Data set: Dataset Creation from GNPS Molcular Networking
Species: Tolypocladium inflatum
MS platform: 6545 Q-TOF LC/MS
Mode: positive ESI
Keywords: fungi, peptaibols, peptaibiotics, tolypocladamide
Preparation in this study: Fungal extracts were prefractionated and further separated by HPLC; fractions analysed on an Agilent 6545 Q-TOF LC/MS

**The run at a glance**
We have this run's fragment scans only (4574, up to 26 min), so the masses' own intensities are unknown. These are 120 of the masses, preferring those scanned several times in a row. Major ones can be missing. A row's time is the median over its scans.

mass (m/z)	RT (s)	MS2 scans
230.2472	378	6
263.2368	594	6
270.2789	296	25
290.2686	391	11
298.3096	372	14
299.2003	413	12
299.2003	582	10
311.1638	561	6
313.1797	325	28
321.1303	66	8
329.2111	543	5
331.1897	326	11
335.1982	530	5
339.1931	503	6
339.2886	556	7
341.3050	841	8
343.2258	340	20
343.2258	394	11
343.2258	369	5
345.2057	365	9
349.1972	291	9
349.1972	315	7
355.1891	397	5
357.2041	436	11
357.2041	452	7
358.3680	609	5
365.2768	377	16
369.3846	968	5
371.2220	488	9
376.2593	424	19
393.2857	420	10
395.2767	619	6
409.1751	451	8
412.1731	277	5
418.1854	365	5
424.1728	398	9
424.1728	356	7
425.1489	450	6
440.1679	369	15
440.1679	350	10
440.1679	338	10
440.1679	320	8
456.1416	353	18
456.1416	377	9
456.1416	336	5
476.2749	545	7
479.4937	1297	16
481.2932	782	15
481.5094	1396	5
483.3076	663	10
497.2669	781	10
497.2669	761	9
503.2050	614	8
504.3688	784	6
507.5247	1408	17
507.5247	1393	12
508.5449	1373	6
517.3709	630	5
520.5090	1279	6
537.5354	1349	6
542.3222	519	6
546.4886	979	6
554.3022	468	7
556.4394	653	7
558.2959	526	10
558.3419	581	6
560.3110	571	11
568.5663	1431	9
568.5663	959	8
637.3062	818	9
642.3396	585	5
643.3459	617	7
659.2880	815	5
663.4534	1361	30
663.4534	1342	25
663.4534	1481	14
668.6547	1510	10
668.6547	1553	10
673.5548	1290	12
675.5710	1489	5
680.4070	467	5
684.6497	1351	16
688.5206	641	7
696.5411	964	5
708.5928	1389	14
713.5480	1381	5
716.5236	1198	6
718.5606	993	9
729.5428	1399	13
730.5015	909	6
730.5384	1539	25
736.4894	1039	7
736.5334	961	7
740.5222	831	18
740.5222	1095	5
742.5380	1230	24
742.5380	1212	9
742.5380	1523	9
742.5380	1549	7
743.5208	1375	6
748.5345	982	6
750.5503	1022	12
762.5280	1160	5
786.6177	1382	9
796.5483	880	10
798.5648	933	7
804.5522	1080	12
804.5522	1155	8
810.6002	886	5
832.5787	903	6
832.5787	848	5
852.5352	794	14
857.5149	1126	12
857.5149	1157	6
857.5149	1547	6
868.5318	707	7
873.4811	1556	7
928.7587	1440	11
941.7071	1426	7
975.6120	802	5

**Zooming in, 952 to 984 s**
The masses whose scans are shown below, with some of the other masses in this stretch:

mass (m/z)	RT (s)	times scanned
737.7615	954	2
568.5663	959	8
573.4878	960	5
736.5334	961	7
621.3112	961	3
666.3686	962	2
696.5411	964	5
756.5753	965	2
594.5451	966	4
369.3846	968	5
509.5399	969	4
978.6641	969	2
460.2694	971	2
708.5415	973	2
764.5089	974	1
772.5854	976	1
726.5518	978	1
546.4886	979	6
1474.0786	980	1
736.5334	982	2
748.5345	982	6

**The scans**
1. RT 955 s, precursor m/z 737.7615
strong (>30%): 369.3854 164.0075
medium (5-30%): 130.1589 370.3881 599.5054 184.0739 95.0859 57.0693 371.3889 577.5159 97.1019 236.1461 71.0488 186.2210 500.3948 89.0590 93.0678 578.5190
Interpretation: Possibly a dimer of the ion at 369.3854. Small ions: 130.1589 C8H20N+, 95.0859 C7H11+, 71.0488 C4H7O+.

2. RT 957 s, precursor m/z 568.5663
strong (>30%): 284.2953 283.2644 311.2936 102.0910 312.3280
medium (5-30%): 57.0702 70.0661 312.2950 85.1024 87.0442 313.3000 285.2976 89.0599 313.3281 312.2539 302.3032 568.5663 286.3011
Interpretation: The ion is C36H74NO3+.

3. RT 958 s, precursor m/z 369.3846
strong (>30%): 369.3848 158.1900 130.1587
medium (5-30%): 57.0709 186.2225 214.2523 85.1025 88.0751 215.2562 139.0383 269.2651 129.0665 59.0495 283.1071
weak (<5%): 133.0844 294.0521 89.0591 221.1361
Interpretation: C23H49N2O+; most likely C23H48N2O as [M+H]+. No structure assigned. This scan alone may not settle the call. Estimated probability 0.85.
Peak formulas, by exact mass: m/z 59.0495 C3H7O+; m/z 88.0751 C4H10NO+; m/z 130.1587 C8H20N+; m/z 158.1900 C10H24N+; m/z 186.2225 C12H28N+; m/z 214.2523 C14H32N+; m/z 369.3848 C23H49N2O+ precursor

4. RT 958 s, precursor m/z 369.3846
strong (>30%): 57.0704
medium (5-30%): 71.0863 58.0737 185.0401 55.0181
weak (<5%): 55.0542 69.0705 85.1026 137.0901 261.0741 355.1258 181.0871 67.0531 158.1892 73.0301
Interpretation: C23H49N2O+; most likely C23H48N2O as [M+H]+. No structure assigned. Estimated probability 0.78.
Structure candidates for C23H48N2O [M+H]+, most likely first: 16% 1-octyl-3-tetradecylurea, CCCCCCCCCCCCCCNC(=O)NCCCCCCCC; 84% none of these
Peak formulas, by exact mass: m/z 55.0181 C3H3O+; m/z 55.0542 C4H7+; m/z 57.0704 C4H9+; m/z 69.0705 C5H9+; m/z 71.0863 C5H11+

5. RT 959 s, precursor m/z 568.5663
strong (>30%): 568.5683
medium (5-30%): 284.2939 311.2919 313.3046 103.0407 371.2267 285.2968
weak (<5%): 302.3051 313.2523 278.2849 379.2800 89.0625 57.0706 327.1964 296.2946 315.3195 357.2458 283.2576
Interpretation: The ion is C36H74NO3+.

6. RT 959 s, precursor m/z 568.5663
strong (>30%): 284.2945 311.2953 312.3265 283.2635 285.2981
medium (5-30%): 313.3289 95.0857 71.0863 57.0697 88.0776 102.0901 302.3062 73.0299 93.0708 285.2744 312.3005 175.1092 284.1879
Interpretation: The ion is C36H74NO3+. Estimated probability 0.99.
Peak formulas, by exact mass: m/z 57.0697 C4H9+; m/z 71.0863 C5H11+; m/z 93.0708 C7H9+; m/z 95.0857 C7H11+; m/z 283.2635 C18H35O2+; m/z 284.2945 C18H38NO+; m/z 302.3062 C18H40NO2+; m/z 311.2953 C20H39O2+; m/z 312.3265 C20H42NO+

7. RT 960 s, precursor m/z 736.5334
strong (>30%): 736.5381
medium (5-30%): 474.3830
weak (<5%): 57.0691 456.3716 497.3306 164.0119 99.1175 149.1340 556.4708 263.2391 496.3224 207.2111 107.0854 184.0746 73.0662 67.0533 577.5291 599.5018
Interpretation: Losses from the precursor: C6H12O6 to 556.4708. Small ions: 107.0854 C8H11+.

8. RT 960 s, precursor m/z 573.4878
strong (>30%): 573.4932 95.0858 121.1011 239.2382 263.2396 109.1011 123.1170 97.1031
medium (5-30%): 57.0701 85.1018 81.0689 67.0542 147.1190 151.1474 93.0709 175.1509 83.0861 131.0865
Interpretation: Small ions: 123.1170 C9H15+, 121.1011 C9H13+, 109.1011 C8H13+, 95.0858 C7H11+, 67.0542 C5H7+, 57.0701 C4H9+.

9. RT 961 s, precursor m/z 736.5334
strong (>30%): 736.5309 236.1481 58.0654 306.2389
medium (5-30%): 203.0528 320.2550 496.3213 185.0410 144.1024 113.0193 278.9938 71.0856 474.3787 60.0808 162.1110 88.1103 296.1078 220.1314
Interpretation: Small ions: 144.1024 C7H14NO2+, 71.0856 C5H11+, 60.0808 C3H10N+, 58.0654 C3H8N+.

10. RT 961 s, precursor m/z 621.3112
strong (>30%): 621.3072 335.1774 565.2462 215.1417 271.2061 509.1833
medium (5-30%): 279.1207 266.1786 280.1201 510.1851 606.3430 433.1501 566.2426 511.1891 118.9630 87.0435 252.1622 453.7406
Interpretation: Ion formula probably C33H51O7P2+. This scan alone may not settle the call.

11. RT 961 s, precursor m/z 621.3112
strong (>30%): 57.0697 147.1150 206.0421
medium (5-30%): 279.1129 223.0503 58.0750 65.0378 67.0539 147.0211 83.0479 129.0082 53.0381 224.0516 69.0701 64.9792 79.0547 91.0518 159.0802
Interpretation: C33H51O7P2+; most likely C33H50O7P2 as [M+H]+. No structure assigned. Estimated probability 0.75. Likely class: Benzene and substituted derivatives.
Structure candidates for C33H50O7P2 [M+H]+, most likely first: 6% CC(C)(C)c1ccc(OP2OCC3(CO2)COP(=O)(Oc2ccc(C(C)(C)C)cc2C(C)(C)C)OC3)c(C(C)(C)C)c1; 5% CC(C)(C)c1ccc(OP2OCC3(CO2)COP(Oc2ccc(C(C)(C)CO)cc2C(C)(C)C)OC3)c(C(C)(C)C)c1 (in silico); 5% CC(C)(C)c1ccc(OP2OCC3(CO2)COP(Oc2ccc(C(C)(C)C)cc2C(C)(C)CO)OC3)c(C(C)(C)C)c1 (in silico); 84% none of these
Peak formulas, by exact mass: m/z 53.0381 C4H5+; m/z 57.0697 C4H9+; m/z 65.0378 C5H5+; m/z 67.0539 C5H7+; m/z 69.0701 C5H9+; m/z 79.0547 C6H7+; m/z 147.0211 C5H8O3P+; m/z 159.0802 C11H11O+; m/z 223.0503 C4H17O6P2+; m/z 279.1129 C8H25O6P2+

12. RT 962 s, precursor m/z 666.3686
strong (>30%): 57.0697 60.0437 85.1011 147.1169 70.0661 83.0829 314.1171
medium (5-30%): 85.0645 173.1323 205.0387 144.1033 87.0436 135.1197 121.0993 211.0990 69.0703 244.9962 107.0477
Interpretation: Small ions: 173.1323 C13H17+, 147.1169 C11H15+, 87.0436 C4H7O2+, 85.1011 C6H13+, 85.0645 C5H9O+, 69.0703 C5H9+, 57.0697 C4H9+.

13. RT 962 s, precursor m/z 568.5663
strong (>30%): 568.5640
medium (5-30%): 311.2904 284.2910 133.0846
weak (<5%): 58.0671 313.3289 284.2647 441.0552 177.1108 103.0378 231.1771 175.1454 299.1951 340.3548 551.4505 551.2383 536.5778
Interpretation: Ion formula probably C36H74NO3+. This scan alone may not settle the call.

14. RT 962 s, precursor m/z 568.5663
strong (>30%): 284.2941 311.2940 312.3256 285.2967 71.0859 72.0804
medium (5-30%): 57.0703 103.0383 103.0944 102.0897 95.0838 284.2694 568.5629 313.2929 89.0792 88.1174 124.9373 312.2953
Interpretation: Ion formula probably C36H74NO3+. Estimated probability 0.87.
Peak formulas, by exact mass: m/z 57.0703 C4H9+; m/z 71.0859 C5H11+; m/z 72.0804 C4H10N+; m/z 103.0383 C4H7O3+; m/z 284.2941 C18H38NO+; m/z 311.2940 C20H39O2+; m/z 312.3256 C20H42NO+; m/z 568.5629 C36H74NO3+ precursor

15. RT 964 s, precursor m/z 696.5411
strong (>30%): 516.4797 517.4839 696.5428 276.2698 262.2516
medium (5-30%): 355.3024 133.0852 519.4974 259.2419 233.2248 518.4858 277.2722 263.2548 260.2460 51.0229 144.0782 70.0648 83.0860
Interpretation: Ion formula probably C40H74NO8+.

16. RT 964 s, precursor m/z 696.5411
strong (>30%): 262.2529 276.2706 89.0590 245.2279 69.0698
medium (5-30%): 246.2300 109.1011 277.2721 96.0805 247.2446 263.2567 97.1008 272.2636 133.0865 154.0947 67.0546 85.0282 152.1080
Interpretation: The ion is C40H74NO8+. Estimated probability 0.92. Likely class: Sphingolipids.
Peak formulas, by exact mass: m/z 67.0546 C5H7+; m/z 69.0698 C5H9+; m/z 85.0282 C4H5O2+; m/z 97.1008 C7H13+; m/z 109.1011 C8H13+; m/z 152.1080 C9H14NO+; m/z 262.2529 C18H32N+

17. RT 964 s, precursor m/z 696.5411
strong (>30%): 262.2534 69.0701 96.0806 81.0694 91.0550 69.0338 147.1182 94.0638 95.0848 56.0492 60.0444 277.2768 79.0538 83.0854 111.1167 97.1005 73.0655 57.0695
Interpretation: Ion formula probably C40H74NO8+. Estimated probability 0.75. Likely class: Sphingolipids.
Peak formulas, by exact mass: m/z 57.0695 C4H9+; m/z 69.0338 C4H5O+; m/z 69.0701 C5H9+; m/z 73.0655 C4H9O+; m/z 79.0538 C6H7+; m/z 81.0694 C6H9+; m/z 83.0854 C6H11+; m/z 91.0550 C7H7+; m/z 95.0848 C7H11+; m/z 97.1005 C7H13+; m/z 111.1167 C8H15+; m/z 262.2534 C18H32N+

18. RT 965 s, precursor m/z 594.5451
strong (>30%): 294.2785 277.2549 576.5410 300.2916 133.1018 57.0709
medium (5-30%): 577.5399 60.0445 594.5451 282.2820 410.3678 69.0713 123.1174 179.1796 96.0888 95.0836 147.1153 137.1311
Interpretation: Ion formula probably C37H72NO4+. This scan alone may not settle the call.

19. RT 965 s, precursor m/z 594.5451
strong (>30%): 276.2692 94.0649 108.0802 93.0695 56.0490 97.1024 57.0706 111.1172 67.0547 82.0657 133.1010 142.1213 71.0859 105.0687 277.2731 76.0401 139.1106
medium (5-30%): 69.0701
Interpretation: A weak lead: Cer 37:2;O3, C37H71NO4, [M+H]+. This scan alone may not settle the call. Estimated probability 0.54.
Peak formulas, by exact mass: m/z 56.0490 C3H6N+; m/z 57.0706 C4H9+; m/z 67.0547 C5H7+; m/z 69.0701 C5H9+; m/z 71.0859 C5H11+; m/z 76.0401 C2H6NO2+; m/z 82.0657 C5H8N+; m/z 93.0695 C7H9+; m/z 94.0649 C6H8N+; m/z 108.0802 C7H10N+; m/z 111.1172 C8H15+; m/z 133.1010 C10H13+; m/z 276.2692 C19H34N+

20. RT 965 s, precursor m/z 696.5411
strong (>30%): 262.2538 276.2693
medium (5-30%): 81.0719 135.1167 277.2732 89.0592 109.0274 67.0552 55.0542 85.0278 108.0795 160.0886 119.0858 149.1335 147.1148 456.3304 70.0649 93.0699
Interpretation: The ion is C40H74NO8+. Estimated probability 0.97. Likely class: Sphingolipids.
Peak formulas, by exact mass: m/z 55.0542 C4H7+; m/z 67.0552 C5H7+; m/z 70.0649 C4H8N+; m/z 85.0278 C4H5O2+; m/z 93.0699 C7H9+; m/z 119.0858 C9H11+; m/z 135.1167 C10H15+; m/z 149.1335 C11H17+; m/z 160.0886 C11H12O+•; m/z 262.2538 C18H32N+; m/z 276.2693 C19H34N+

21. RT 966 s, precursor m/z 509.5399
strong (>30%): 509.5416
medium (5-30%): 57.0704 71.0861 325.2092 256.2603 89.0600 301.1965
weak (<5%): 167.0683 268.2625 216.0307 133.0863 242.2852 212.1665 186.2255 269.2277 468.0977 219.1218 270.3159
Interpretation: Small ions: 133.0863 C6H13O3+, 89.0600 C4H9O2+.

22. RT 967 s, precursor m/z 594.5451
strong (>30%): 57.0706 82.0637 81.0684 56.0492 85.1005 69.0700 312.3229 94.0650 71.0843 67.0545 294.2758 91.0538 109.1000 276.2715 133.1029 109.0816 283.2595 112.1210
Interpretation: Ion formula probably C37H72NO4+. This scan alone may not settle the call.

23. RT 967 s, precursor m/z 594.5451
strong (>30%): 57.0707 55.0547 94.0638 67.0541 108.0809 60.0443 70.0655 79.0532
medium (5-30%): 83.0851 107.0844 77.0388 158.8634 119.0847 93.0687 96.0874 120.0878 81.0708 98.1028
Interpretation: A weak lead: Cer 37:2;O3, C37H71NO4, [M+H]+. This scan alone may not settle the call. Estimated probability 0.54.
Peak formulas, by exact mass: m/z 55.0547 C4H7+; m/z 57.0707 C4H9+; m/z 60.0443 C2H6NO+; m/z 67.0541 C5H7+; m/z 70.0655 C4H8N+; m/z 77.0388 C6H5+; m/z 81.0708 C6H9+; m/z 83.0851 C6H11+; m/z 108.0809 C7H10N+; m/z 119.0847 C9H11+

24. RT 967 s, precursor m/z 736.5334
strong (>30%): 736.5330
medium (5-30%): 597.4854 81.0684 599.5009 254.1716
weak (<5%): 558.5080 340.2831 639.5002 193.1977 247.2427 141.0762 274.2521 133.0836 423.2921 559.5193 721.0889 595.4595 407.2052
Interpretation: A weak lead: HexCer 34:2;O3, C40H75NO9, [M+Na]+. This scan alone may not settle the call. Estimated probability 0.54.
Peak formulas, by exact mass: m/z 247.2427 C18H31+; m/z 274.2521 C19H32N+; m/z 340.2831 C18H39NNaO3+; m/z 407.2052 C20H32NaO7+; m/z 558.5080 C33H68NO5+; m/z 595.4595 C38H61NO4+•; m/z 597.4854 C37H66NaO4+; m/z 599.5009 C37H68NaO4+; m/z 736.5330 C40H75NNaO9+ precursor

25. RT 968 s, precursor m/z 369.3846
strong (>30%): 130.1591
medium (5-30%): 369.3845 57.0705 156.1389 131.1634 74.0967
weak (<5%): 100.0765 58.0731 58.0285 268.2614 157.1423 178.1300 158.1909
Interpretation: C23H49N2O+; most likely C23H48N2O as [M+H]+. No structure assigned. Estimated probability 0.88. Likely class: Organic carbonic acids and derivatives.
Structure candidates for C23H48N2O [M+H]+, most likely first: 14% CCCCCCCCCCCCCCNC(=O)N(CCCC)CCCC (in silico); 86% none of these
Peak formulas, by exact mass: m/z 57.0705 C4H9+; m/z 74.0967 C4H12N+; m/z 130.1591 C8H20N+; m/z 156.1389 C9H18NO+; m/z 369.3845 C23H49N2O+ precursor

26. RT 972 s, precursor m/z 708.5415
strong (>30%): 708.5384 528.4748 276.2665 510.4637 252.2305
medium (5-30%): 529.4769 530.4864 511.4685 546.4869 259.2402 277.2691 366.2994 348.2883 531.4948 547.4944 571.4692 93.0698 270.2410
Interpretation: The ion is C41H74NO8+. Estimated probability 0.98.
Peak formulas, by exact mass: m/z 93.0698 C7H9+; m/z 366.2994 C22H40NO3+; m/z 530.4864 C39H62+•; m/z 546.4869 C35H64NO3+; m/z 547.4944 C32H67O6+; m/z 708.5384 C41H74NO8+ precursor

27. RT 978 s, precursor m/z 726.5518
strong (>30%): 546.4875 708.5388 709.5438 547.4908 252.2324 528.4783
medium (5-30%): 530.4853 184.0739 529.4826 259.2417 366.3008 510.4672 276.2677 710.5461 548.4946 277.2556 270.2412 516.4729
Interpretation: C41H76NO9+; most likely C41H75NO9 as [M+H]+. No structure assigned. Estimated probability 0.96.
Peak formulas, by exact mass: m/z 252.2324 C16H30NO+; m/z 259.2417 C19H31+; m/z 366.3008 C22H40NO3+; m/z 528.4783 C35H62NO2+; m/z 529.4826 C32H65O5+; m/z 530.4853 C39H62+•; m/z 546.4875 C35H64NO3+

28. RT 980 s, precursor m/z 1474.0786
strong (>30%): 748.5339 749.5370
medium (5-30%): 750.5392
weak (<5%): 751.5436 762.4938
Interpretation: Appears at about the same time as scan 27, and the two masses fit one molecule, C41H75NO9, as [M+H]+ there and [2M+Na]+ here. The ion is then C82H150N2NaO18+.

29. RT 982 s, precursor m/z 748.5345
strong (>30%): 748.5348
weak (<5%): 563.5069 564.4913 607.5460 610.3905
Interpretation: Appears at about the same time as scan 27, and together they fit one molecule, C41H75NO9, as [M+H]+ there and [M+Na]+ here. Likely the lipid HexCer 35:3;O3 (C41H75NO9, [M+Na]+). This ion alone may not settle the call. Estimated probability 0.76.
Peak formulas, by exact mass: m/z 563.5069 C39H65NO+•; m/z 564.4913 C39H64O2+•; m/z 748.5348 C41H75NNaO9+ precursor

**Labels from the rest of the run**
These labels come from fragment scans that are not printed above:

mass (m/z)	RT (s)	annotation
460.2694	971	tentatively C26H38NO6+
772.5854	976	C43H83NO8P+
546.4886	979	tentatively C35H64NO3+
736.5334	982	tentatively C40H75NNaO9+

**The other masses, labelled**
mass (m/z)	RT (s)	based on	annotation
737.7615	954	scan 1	not assigned
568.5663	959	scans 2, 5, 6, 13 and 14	probably C36H74NO3+
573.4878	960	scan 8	not assigned
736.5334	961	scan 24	tentatively HexCer 34:2;O3, C40H75NO9 [M+Na]+
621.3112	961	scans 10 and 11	probably C33H50O7P2 [M+H]+
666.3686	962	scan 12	not assigned
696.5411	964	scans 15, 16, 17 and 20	tentatively C40H74NO8+
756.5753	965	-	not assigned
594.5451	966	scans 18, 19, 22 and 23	tentatively Cer 37:2;O3, C37H71NO4 [M+H]+
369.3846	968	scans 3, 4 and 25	probably C23H48N2O [M+H]+
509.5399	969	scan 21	not assigned
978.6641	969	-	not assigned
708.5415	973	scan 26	C41H74NO8+
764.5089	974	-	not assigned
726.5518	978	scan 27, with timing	probably [M+H]+ of the molecule that gives 748.5345 (likely HexCer 35:3;O3)
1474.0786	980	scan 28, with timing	probably [2M+Na]+ of the molecule that gives 748.5345 (likely HexCer 35:3;O3)
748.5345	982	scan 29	likely HexCer 35:3;O3, C41H75NO9 [M+Na]+

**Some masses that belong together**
- At 982 s, 3 masses probably come from one molecule, likely HexCer 35:3;O3 (C41H75NO9): 748.5345 [M+Na]+, 726.5518 [M+H]+ and 1474.0786 [2M+Na]+.